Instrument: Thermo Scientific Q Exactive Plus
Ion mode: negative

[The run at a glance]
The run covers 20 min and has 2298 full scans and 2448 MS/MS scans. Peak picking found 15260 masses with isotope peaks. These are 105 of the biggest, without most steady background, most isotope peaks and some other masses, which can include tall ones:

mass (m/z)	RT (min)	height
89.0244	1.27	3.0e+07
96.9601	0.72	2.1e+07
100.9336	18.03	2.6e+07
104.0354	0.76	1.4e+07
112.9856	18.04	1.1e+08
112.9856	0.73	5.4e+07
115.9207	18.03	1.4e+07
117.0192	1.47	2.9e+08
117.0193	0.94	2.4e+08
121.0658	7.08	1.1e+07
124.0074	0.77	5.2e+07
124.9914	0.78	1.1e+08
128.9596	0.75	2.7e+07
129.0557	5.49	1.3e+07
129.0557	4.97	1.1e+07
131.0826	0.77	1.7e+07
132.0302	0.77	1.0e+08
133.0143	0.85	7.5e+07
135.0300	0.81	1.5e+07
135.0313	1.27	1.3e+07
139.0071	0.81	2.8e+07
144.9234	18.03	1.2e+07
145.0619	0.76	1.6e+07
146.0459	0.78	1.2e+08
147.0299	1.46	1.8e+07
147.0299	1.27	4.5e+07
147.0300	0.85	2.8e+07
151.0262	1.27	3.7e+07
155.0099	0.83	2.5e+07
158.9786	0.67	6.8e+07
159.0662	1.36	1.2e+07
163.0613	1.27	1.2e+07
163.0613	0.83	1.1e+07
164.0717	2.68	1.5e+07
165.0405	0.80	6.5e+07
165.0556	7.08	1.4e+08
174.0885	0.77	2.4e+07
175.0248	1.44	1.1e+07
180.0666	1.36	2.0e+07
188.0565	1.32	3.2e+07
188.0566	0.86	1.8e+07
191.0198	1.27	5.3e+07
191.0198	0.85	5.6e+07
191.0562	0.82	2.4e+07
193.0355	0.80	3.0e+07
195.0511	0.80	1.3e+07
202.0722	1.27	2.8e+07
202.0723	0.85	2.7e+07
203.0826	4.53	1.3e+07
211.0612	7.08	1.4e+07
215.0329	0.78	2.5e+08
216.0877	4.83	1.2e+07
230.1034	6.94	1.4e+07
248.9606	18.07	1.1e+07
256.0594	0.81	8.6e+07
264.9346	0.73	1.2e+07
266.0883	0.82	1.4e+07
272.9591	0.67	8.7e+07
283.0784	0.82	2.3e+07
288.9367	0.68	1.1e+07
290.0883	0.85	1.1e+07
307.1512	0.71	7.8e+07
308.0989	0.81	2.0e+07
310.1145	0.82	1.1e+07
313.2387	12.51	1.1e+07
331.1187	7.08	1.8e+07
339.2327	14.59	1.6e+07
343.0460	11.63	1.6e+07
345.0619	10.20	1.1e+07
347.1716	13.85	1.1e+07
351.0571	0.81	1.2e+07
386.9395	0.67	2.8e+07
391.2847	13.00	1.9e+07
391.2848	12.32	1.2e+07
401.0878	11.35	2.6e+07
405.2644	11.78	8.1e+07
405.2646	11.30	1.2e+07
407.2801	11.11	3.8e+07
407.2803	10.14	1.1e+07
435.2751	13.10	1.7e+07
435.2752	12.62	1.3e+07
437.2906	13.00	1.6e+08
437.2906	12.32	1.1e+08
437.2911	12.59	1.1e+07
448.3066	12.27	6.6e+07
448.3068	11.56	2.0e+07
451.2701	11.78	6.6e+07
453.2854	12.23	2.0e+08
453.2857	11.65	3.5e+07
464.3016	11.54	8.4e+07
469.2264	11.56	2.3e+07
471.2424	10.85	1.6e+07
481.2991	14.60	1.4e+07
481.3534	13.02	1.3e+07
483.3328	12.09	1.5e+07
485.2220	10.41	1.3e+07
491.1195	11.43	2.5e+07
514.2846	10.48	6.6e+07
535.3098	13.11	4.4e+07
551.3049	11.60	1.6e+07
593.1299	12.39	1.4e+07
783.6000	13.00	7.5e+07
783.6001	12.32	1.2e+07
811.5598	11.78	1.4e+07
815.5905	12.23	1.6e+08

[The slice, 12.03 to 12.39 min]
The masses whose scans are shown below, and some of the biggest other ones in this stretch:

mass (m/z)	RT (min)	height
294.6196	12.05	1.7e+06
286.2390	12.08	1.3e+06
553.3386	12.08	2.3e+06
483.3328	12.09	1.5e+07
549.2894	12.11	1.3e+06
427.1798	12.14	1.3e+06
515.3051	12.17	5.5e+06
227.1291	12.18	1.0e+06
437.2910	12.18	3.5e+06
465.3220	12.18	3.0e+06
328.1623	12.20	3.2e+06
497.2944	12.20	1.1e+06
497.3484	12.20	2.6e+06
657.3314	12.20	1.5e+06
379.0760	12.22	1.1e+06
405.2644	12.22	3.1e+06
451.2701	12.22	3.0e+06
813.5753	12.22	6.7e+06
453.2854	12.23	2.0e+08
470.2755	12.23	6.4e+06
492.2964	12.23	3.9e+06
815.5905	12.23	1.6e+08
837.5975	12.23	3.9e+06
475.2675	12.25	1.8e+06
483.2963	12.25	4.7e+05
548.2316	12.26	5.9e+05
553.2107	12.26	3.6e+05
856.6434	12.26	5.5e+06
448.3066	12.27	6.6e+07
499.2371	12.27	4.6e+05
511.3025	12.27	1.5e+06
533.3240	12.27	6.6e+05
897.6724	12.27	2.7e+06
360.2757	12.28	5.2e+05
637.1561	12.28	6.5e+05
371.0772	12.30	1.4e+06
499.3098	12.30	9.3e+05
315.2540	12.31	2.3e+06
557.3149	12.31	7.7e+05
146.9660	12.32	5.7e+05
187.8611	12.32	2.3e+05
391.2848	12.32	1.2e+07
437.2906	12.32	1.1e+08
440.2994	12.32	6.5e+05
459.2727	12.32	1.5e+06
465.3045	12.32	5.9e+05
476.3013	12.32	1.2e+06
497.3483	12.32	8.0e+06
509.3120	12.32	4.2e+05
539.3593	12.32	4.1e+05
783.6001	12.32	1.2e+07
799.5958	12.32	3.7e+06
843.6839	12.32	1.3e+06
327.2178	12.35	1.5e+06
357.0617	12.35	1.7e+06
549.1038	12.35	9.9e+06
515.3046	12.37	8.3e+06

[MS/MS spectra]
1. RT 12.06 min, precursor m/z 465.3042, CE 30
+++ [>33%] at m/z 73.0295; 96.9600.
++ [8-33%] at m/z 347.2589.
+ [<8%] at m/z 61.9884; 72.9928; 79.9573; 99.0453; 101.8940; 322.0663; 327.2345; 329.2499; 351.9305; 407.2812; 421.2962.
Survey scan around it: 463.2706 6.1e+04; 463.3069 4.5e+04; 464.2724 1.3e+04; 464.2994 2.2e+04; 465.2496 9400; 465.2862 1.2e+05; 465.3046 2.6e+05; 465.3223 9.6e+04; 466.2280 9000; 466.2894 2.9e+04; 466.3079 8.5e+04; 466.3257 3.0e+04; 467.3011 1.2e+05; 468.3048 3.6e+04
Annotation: Tentative formulas, best first: C27H45O4S- 0.65. Top candidate: [M-H]- of C27H46O4S. Under C27H45O4S-: assigned ions: 347.2589 C22H35O3-, 99.0453 C5H7O2-, 96.9600 HO4S-, 73.0295 C3H5O2-. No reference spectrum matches.

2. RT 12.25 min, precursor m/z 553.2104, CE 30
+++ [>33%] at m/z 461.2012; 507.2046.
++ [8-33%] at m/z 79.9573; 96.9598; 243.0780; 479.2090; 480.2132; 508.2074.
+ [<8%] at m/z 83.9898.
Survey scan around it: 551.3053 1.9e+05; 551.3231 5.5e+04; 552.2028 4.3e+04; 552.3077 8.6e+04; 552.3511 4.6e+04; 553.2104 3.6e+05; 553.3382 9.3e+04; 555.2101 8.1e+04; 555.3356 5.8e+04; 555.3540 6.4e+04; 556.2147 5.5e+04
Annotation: Neutral losses: CH2O2 to 507.2046, C2H2O3 to 479.2090. No confident formula. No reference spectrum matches.

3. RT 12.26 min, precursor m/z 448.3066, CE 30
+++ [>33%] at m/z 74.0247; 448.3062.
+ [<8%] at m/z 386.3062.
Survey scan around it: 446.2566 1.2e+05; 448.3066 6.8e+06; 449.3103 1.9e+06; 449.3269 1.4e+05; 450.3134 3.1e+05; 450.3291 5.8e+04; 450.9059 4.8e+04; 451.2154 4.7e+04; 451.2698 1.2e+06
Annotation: [M-H]- of C26H43NO5: Glycoursodeoxycholic acid, CC(CCC(=O)NCC(=O)O)C1CCC2C3C(O)CC4CC(O)CCC4(C)C3CCC12C, or an isomer much like it. Confidence 0.94. Class: Steroids and steroid derivatives.
Peak assignments:
  74.0247 C2H4NO2-
  386.3062 C25H40NO2- loss of CH2O3
  448.3062 C26H42NO5- precursor

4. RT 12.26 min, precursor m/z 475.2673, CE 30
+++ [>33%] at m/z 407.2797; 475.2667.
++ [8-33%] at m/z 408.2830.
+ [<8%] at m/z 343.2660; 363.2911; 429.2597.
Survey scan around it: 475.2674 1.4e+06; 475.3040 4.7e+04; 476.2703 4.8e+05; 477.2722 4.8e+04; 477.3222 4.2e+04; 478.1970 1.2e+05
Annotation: Composition C25H40NaO7-; not identified further. Another ion of the same compound would help confirm this. Confidence 0.97.
Peak assignments:
  407.2797 C24H39O5- loss of CHNaO2
  475.2667 C25H40NaO7- precursor

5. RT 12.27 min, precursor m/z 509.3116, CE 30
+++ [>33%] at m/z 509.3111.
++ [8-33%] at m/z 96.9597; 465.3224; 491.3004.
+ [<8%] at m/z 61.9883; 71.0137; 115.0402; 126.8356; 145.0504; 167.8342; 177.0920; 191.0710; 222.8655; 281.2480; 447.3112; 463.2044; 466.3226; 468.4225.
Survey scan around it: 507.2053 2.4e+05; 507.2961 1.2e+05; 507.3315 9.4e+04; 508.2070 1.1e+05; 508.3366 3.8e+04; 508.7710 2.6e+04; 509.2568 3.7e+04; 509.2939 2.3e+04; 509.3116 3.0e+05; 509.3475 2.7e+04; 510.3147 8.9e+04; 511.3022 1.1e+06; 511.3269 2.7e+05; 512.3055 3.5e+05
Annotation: Ion formula probably C28H45O8-. This scan alone may not settle the call. Confidence 0.83.
Peak assignments:
  71.0137 C3H3O2-
  115.0402 C5H7O3-
  145.0504 C6H9O4-
  177.0920 C11H13O2-
  191.0710 C11H11O3-
  281.2480 C18H33O2-
  447.3112 C27H43O5- loss of CH2O3
  465.3224 C27H45O6- loss of CO2
  491.3004 C28H43O7- loss of H2O
  509.3111 C28H45O8- precursor

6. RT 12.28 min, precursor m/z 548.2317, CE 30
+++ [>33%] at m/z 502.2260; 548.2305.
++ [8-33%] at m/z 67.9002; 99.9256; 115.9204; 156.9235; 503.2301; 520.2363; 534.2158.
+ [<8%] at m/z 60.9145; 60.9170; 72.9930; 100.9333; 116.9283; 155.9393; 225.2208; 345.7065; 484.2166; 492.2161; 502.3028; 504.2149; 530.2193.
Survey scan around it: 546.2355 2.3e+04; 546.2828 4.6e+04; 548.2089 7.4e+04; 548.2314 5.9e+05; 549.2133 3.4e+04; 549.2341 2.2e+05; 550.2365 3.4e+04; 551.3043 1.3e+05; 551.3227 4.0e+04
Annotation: Neutral losses: CO to 520.2363, CH2O2 to 502.2260. No confident formula. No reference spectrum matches.

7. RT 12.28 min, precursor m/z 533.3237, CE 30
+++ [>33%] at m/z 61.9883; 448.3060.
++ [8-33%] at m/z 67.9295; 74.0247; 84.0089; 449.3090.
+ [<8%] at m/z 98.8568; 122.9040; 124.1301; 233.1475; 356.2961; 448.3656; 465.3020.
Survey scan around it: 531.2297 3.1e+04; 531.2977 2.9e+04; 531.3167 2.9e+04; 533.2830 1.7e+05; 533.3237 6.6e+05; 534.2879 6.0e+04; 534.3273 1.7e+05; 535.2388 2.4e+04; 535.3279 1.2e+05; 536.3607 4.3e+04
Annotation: Ion formula probably C28H50ClO7-. Another ion of the same compound would help confirm this. Some main peaks are unassigned, so the spectrum may be mixed.

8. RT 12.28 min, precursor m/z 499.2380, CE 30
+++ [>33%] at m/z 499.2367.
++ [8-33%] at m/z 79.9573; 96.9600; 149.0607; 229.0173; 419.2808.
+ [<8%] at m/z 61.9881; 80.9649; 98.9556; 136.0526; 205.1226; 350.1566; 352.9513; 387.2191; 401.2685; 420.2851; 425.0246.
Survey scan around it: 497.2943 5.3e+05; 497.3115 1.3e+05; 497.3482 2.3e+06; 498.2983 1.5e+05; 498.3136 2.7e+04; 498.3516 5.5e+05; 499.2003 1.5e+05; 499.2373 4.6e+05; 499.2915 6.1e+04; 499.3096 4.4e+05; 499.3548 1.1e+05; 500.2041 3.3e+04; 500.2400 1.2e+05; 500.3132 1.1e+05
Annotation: Composition C25H39O8S-; not identified further. Confidence 0.99.
Peak assignments:
  80.9649 HO3S-
  96.9600 HO4S-
  149.0607 C9H9O2-
  205.1226 C13H17O2-
  229.0173 C9H9O5S-
  401.2685 C25H37O4- loss of H2O4S
  419.2808 C25H39O5- loss of SO3
  499.2367 C25H39O8S- precursor

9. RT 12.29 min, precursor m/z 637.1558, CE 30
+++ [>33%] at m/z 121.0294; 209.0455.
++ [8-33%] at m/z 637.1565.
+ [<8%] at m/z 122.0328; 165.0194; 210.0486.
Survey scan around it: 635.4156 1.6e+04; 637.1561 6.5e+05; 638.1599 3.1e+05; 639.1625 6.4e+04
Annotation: Tentatively O=C(OCCO)c1ccc(C(=O)OCCOC(=O)c2ccc(C(=O)OCCOC(=O)c3ccc(C(=O)OCCO)cc3)cc2)cc1 (C32H30O14, [M-H]-). Confidence 0.68.
Peak assignments:
  121.0294 C7H5O2-
  209.0455 C10H9O5-
  637.1565 C32H29O14- precursor
Possible structures for C32H30O14 [M-H]- (probability):
  O=C(OCCO)c1ccc(C(=O)OCCOC(=O)c2ccc(C(=O)OCCOC(=O)c3ccc(C(=O)OCCO)cc3)cc2)cc1 (0.68)
  O=C(OCCO)c1cccc(C(=O)OCCOC(=O)c2ccc(C(=O)OCCOC(=O)c3cccc(C(=O)OCCO)c3)cc2)c1 (0.05)
  something else (0.27)

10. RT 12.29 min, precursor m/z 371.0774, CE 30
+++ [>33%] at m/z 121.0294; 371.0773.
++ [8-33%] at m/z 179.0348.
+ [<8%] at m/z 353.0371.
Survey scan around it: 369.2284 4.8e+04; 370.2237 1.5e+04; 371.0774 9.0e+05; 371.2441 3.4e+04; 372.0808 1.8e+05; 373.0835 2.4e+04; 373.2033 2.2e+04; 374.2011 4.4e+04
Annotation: C19H15O8-; most likely C19H16O8 as [M-H]-. No structure assigned. Confidence 0.85.
Peak assignments:
  121.0294 C7H5O2-
  179.0348 C9H7O4-
  371.0773 C19H15O8- precursor

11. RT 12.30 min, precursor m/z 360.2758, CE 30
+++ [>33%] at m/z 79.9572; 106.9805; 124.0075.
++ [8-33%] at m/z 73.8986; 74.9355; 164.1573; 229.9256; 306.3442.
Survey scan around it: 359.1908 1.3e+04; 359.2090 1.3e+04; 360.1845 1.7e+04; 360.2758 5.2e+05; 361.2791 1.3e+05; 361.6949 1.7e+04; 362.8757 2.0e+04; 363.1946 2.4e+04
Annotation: Ion formula probably C19H38NO5-. This scan alone may not settle the call.

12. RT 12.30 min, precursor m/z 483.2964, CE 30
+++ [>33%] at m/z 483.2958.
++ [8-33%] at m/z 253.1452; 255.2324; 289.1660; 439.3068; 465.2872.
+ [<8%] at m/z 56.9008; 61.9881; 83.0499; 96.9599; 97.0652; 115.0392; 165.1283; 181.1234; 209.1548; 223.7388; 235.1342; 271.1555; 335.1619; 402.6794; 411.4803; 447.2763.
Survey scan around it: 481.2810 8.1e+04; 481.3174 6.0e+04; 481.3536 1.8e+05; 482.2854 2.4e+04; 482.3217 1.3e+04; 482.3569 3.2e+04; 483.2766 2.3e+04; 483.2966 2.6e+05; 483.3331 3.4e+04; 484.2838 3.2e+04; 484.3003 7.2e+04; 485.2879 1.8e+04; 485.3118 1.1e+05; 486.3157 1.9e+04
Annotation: Ion formula probably C26H43O8-. Confidence 0.87.
Peak assignments:
  83.0499 C5H7O-
  97.0652 C6H9O-
  115.0392 C5H7O3-
  165.1283 C11H17O-
  181.1234 C11H17O2-
  209.1548 C13H21O2-
  235.1342 C14H19O3-
  253.1452 C14H21O4-
  255.2324 C16H31O2-
  271.1555 C14H23O5-
  289.1660 C14H25O6-
  439.3068 C25H43O6- loss of CO2
  483.2958 C26H43O8- precursor

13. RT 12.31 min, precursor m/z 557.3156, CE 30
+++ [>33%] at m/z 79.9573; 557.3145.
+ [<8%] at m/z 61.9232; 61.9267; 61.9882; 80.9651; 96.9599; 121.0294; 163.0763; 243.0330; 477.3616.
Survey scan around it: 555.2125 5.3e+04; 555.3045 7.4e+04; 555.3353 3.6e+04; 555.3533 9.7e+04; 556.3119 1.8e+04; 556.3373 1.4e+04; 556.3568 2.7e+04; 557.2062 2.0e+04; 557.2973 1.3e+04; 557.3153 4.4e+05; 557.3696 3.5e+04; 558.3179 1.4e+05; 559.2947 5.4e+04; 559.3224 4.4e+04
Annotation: Ion formula probably C29H49O8S-. Confidence 0.57.
Peak assignments:
  80.9651 HO3S-
  96.9599 HO4S-
  163.0763 C10H11O2-
  243.0330 C10H11O5S-
  557.3145 C29H49O8S- precursor

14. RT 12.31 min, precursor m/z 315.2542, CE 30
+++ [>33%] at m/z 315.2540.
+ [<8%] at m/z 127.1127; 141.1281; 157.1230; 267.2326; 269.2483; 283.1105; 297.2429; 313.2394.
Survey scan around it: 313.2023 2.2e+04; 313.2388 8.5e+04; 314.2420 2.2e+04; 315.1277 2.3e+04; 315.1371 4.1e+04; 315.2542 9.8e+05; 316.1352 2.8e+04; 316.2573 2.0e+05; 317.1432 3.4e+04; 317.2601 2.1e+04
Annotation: Composition C18H35O4-; not identified further. Confidence 1.00.
Peak assignments:
  127.1127 C8H15O-
  141.1281 C9H17O-
  157.1230 C9H17O2-
  267.2326 C17H31O2- loss of CH4O2
  269.2483 C17H33O2- loss of CH2O2
  297.2429 C18H33O3- loss of H2O
  315.2540 C18H35O4- precursor

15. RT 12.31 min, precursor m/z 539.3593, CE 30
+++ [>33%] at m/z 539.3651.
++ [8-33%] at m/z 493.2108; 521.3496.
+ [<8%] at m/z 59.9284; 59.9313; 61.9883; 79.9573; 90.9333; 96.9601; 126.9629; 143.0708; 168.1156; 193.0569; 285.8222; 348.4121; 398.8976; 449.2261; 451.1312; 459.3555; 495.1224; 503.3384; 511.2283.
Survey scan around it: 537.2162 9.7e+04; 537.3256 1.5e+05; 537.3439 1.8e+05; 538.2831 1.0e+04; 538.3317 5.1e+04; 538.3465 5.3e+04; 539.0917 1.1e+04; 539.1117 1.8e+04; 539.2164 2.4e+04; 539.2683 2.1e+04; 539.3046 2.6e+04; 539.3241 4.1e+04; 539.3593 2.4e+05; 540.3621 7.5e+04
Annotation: Neutral losses: 2 H2O to 503.3384. No confident formula. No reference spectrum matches.

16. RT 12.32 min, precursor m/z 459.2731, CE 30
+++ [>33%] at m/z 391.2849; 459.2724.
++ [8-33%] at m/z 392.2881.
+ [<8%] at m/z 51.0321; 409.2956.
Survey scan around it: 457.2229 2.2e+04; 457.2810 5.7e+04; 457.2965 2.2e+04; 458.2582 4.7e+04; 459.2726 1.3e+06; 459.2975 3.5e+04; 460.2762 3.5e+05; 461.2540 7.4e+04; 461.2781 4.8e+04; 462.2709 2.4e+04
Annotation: Composition C25H40NaO6-; not identified further. Another ion of the same compound would help confirm this. Confidence 0.98.
Peak assignments:
  391.2849 C24H39O4- loss of CHNaO2
  459.2724 C25H40NaO6- precursor

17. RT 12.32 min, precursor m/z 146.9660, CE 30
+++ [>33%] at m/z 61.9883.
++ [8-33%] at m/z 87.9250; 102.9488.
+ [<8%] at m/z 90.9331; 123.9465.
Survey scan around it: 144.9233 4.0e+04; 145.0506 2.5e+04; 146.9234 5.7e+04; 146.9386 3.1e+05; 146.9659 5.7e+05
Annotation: Likely inorganic or metal-containing ion. This scan alone may not settle the call. Confidence 0.78.

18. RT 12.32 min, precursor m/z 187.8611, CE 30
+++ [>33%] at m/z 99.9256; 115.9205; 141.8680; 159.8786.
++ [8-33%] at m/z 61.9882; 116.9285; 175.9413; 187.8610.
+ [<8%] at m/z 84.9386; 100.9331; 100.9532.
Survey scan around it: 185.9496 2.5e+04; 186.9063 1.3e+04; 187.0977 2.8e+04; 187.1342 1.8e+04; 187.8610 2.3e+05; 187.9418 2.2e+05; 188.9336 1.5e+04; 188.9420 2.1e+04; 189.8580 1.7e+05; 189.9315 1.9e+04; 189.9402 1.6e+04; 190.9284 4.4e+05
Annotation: Likely inorganic or metal-containing ion. Confidence 0.80. The spectrum may be mixed.

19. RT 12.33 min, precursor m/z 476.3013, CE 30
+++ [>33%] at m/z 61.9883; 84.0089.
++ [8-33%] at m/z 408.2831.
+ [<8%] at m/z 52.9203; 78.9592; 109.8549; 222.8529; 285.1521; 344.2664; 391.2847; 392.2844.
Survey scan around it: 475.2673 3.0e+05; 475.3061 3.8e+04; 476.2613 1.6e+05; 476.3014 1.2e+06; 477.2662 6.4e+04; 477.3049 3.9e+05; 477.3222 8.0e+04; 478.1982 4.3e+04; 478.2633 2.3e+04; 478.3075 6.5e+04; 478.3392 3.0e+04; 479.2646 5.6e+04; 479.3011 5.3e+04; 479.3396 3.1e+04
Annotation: Ion formula probably C27H42NO6-. Another ion of the same compound would help confirm this. Confidence 0.71.
Peak assignments:
  84.0089 C3H2NO2-

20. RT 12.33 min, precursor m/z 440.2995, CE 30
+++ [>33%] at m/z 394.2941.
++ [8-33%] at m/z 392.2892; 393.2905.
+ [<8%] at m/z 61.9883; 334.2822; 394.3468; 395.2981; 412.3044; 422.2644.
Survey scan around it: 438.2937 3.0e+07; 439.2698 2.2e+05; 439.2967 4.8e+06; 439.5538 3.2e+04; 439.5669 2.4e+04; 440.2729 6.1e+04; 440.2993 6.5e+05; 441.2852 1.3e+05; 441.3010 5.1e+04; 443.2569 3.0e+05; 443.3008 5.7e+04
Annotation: Neutral losses: CH2O2 to 394.2941. No confident formula. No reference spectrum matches.

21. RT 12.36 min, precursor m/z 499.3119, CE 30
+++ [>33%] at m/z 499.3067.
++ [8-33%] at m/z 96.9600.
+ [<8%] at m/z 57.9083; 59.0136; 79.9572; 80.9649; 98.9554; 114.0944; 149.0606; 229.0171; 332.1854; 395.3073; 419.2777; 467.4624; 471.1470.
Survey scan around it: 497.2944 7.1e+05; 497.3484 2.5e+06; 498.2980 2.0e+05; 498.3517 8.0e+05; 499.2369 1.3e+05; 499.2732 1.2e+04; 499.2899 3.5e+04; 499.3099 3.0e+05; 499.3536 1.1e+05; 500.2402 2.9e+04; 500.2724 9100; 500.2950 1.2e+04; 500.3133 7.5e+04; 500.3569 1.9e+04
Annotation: C27H47O6S-; most likely C27H48O6S as [M-H]-. No structure assigned. This scan alone may not settle the call. Confidence 0.89.
Peak assignments:
  59.0136 C2H3O2-
  80.9649 HO3S-
  96.9600 HO4S-
  149.0606 C9H9O2-
  229.0171 C9H9O5S-
  499.3067 C27H47O6S- precursor
Possible structures for C27H48O6S [M-H]- (probability):
  CC(C)CCCC(C)C1CCC2C3CC(O)C4(O)CC(OS(=O)(=O)O)CCC4(C)C3CCC12C (0.17)
  CC(C)C(CCC(C)C1CCC2C3C(O)CC4CC(O)CCC4(C)C3CCC12C)OS(=O)(=O)O (0.10)
  CC(CCC(O)(OS(=O)(=O)O)C(C)C)C1CCC2C3C(O)CC4CCCCC4(C)C3CCC12C (0.05)
  something else (0.68)

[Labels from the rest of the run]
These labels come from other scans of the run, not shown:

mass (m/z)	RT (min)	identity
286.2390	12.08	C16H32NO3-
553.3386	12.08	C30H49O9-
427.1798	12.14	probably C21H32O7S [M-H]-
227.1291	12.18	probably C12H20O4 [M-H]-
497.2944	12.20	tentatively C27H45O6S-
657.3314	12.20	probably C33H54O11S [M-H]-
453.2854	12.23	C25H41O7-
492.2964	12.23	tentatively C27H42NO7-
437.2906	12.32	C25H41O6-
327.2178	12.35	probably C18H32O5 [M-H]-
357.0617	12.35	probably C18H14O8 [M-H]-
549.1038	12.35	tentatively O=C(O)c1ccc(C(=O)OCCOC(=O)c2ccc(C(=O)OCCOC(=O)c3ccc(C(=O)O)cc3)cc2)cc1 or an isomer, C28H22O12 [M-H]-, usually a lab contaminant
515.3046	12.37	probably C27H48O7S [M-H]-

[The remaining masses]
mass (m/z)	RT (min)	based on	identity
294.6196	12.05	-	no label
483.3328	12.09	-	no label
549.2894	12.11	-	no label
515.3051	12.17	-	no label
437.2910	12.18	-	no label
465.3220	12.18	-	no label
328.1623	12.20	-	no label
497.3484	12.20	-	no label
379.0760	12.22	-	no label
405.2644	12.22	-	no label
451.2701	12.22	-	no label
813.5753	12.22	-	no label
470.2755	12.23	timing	probably [M+NO3]- of the molecule that gives 453.2854 (C24H40O5)
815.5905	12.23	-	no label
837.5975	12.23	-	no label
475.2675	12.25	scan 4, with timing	probably [M-H+HCOONa]- of the molecule that gives 453.2854 (C24H40O5)
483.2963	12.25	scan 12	tentatively C26H43O8-
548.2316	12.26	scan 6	no label
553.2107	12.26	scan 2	no label
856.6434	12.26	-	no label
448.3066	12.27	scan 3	Glycoursodeoxycholic acid or an isomer, C26H43NO5 [M-H]-
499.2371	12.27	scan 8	C25H39O8S-
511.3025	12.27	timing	probably [M+NO3]- of the molecule that gives 448.3066 (Glycoursodeoxycholic acid or an isomer)
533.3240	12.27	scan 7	tentatively C28H50ClO7- (the spectrum may be mixed)
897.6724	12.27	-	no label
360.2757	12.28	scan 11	tentatively C19H38NO5-
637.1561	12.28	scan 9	tentatively O=C(OCCO)c1ccc(C(=O)OCCOC(=O)c2ccc(C(=O)OCCOC(=O)c3ccc(C(=O)OCCO)cc3)cc2)cc1, C32H30O14 [M-H]-, usually a lab contaminant
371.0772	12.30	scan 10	probably C19H16O8 [M-H]-
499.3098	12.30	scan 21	probably C27H48O6S [M-H]-
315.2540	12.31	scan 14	C18H35O4-
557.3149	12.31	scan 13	tentatively C29H49O8S-
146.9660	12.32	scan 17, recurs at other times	probably an inorganic or metal-containing ion (perhaps background, or a peak's tail)
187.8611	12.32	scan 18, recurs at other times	probably an inorganic or metal-containing ion (perhaps background, or a peak's tail)
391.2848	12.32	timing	probably [M-H]- of the molecule that gives 437.2906 (C24H40O4)
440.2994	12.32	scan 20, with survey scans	probably an isotope peak of 437.2906
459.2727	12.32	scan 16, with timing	probably [M-H+HCOONa]- of the molecule that gives 437.2906 (C24H40O4)
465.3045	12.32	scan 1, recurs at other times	no label (perhaps background, or a peak's tail)
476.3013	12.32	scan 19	tentatively C27H42NO6-
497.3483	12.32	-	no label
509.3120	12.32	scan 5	tentatively C28H45O8-
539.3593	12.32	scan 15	no label
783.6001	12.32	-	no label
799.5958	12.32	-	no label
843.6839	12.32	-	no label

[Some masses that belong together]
- At 12.23 min, 3 masses probably come from one molecule, C24H40O5: 453.2854 [M+HCOO]-, 470.2755 [M+NO3]- and 475.2675 [M-H+HCOONa]-.
- At 12.27 min, 2 masses probably come from one molecule, Glycoursodeoxycholic acid or an isomer (C26H43NO5): 448.3066 [M-H]- and 511.3025 [M+NO3]-.
- At 12.32 min, 3 masses probably come from one molecule, C24H40O4: 437.2906 [M+HCOO]-, 391.2848 [M-H]- and 459.2727 [M-H+HCOONa]-.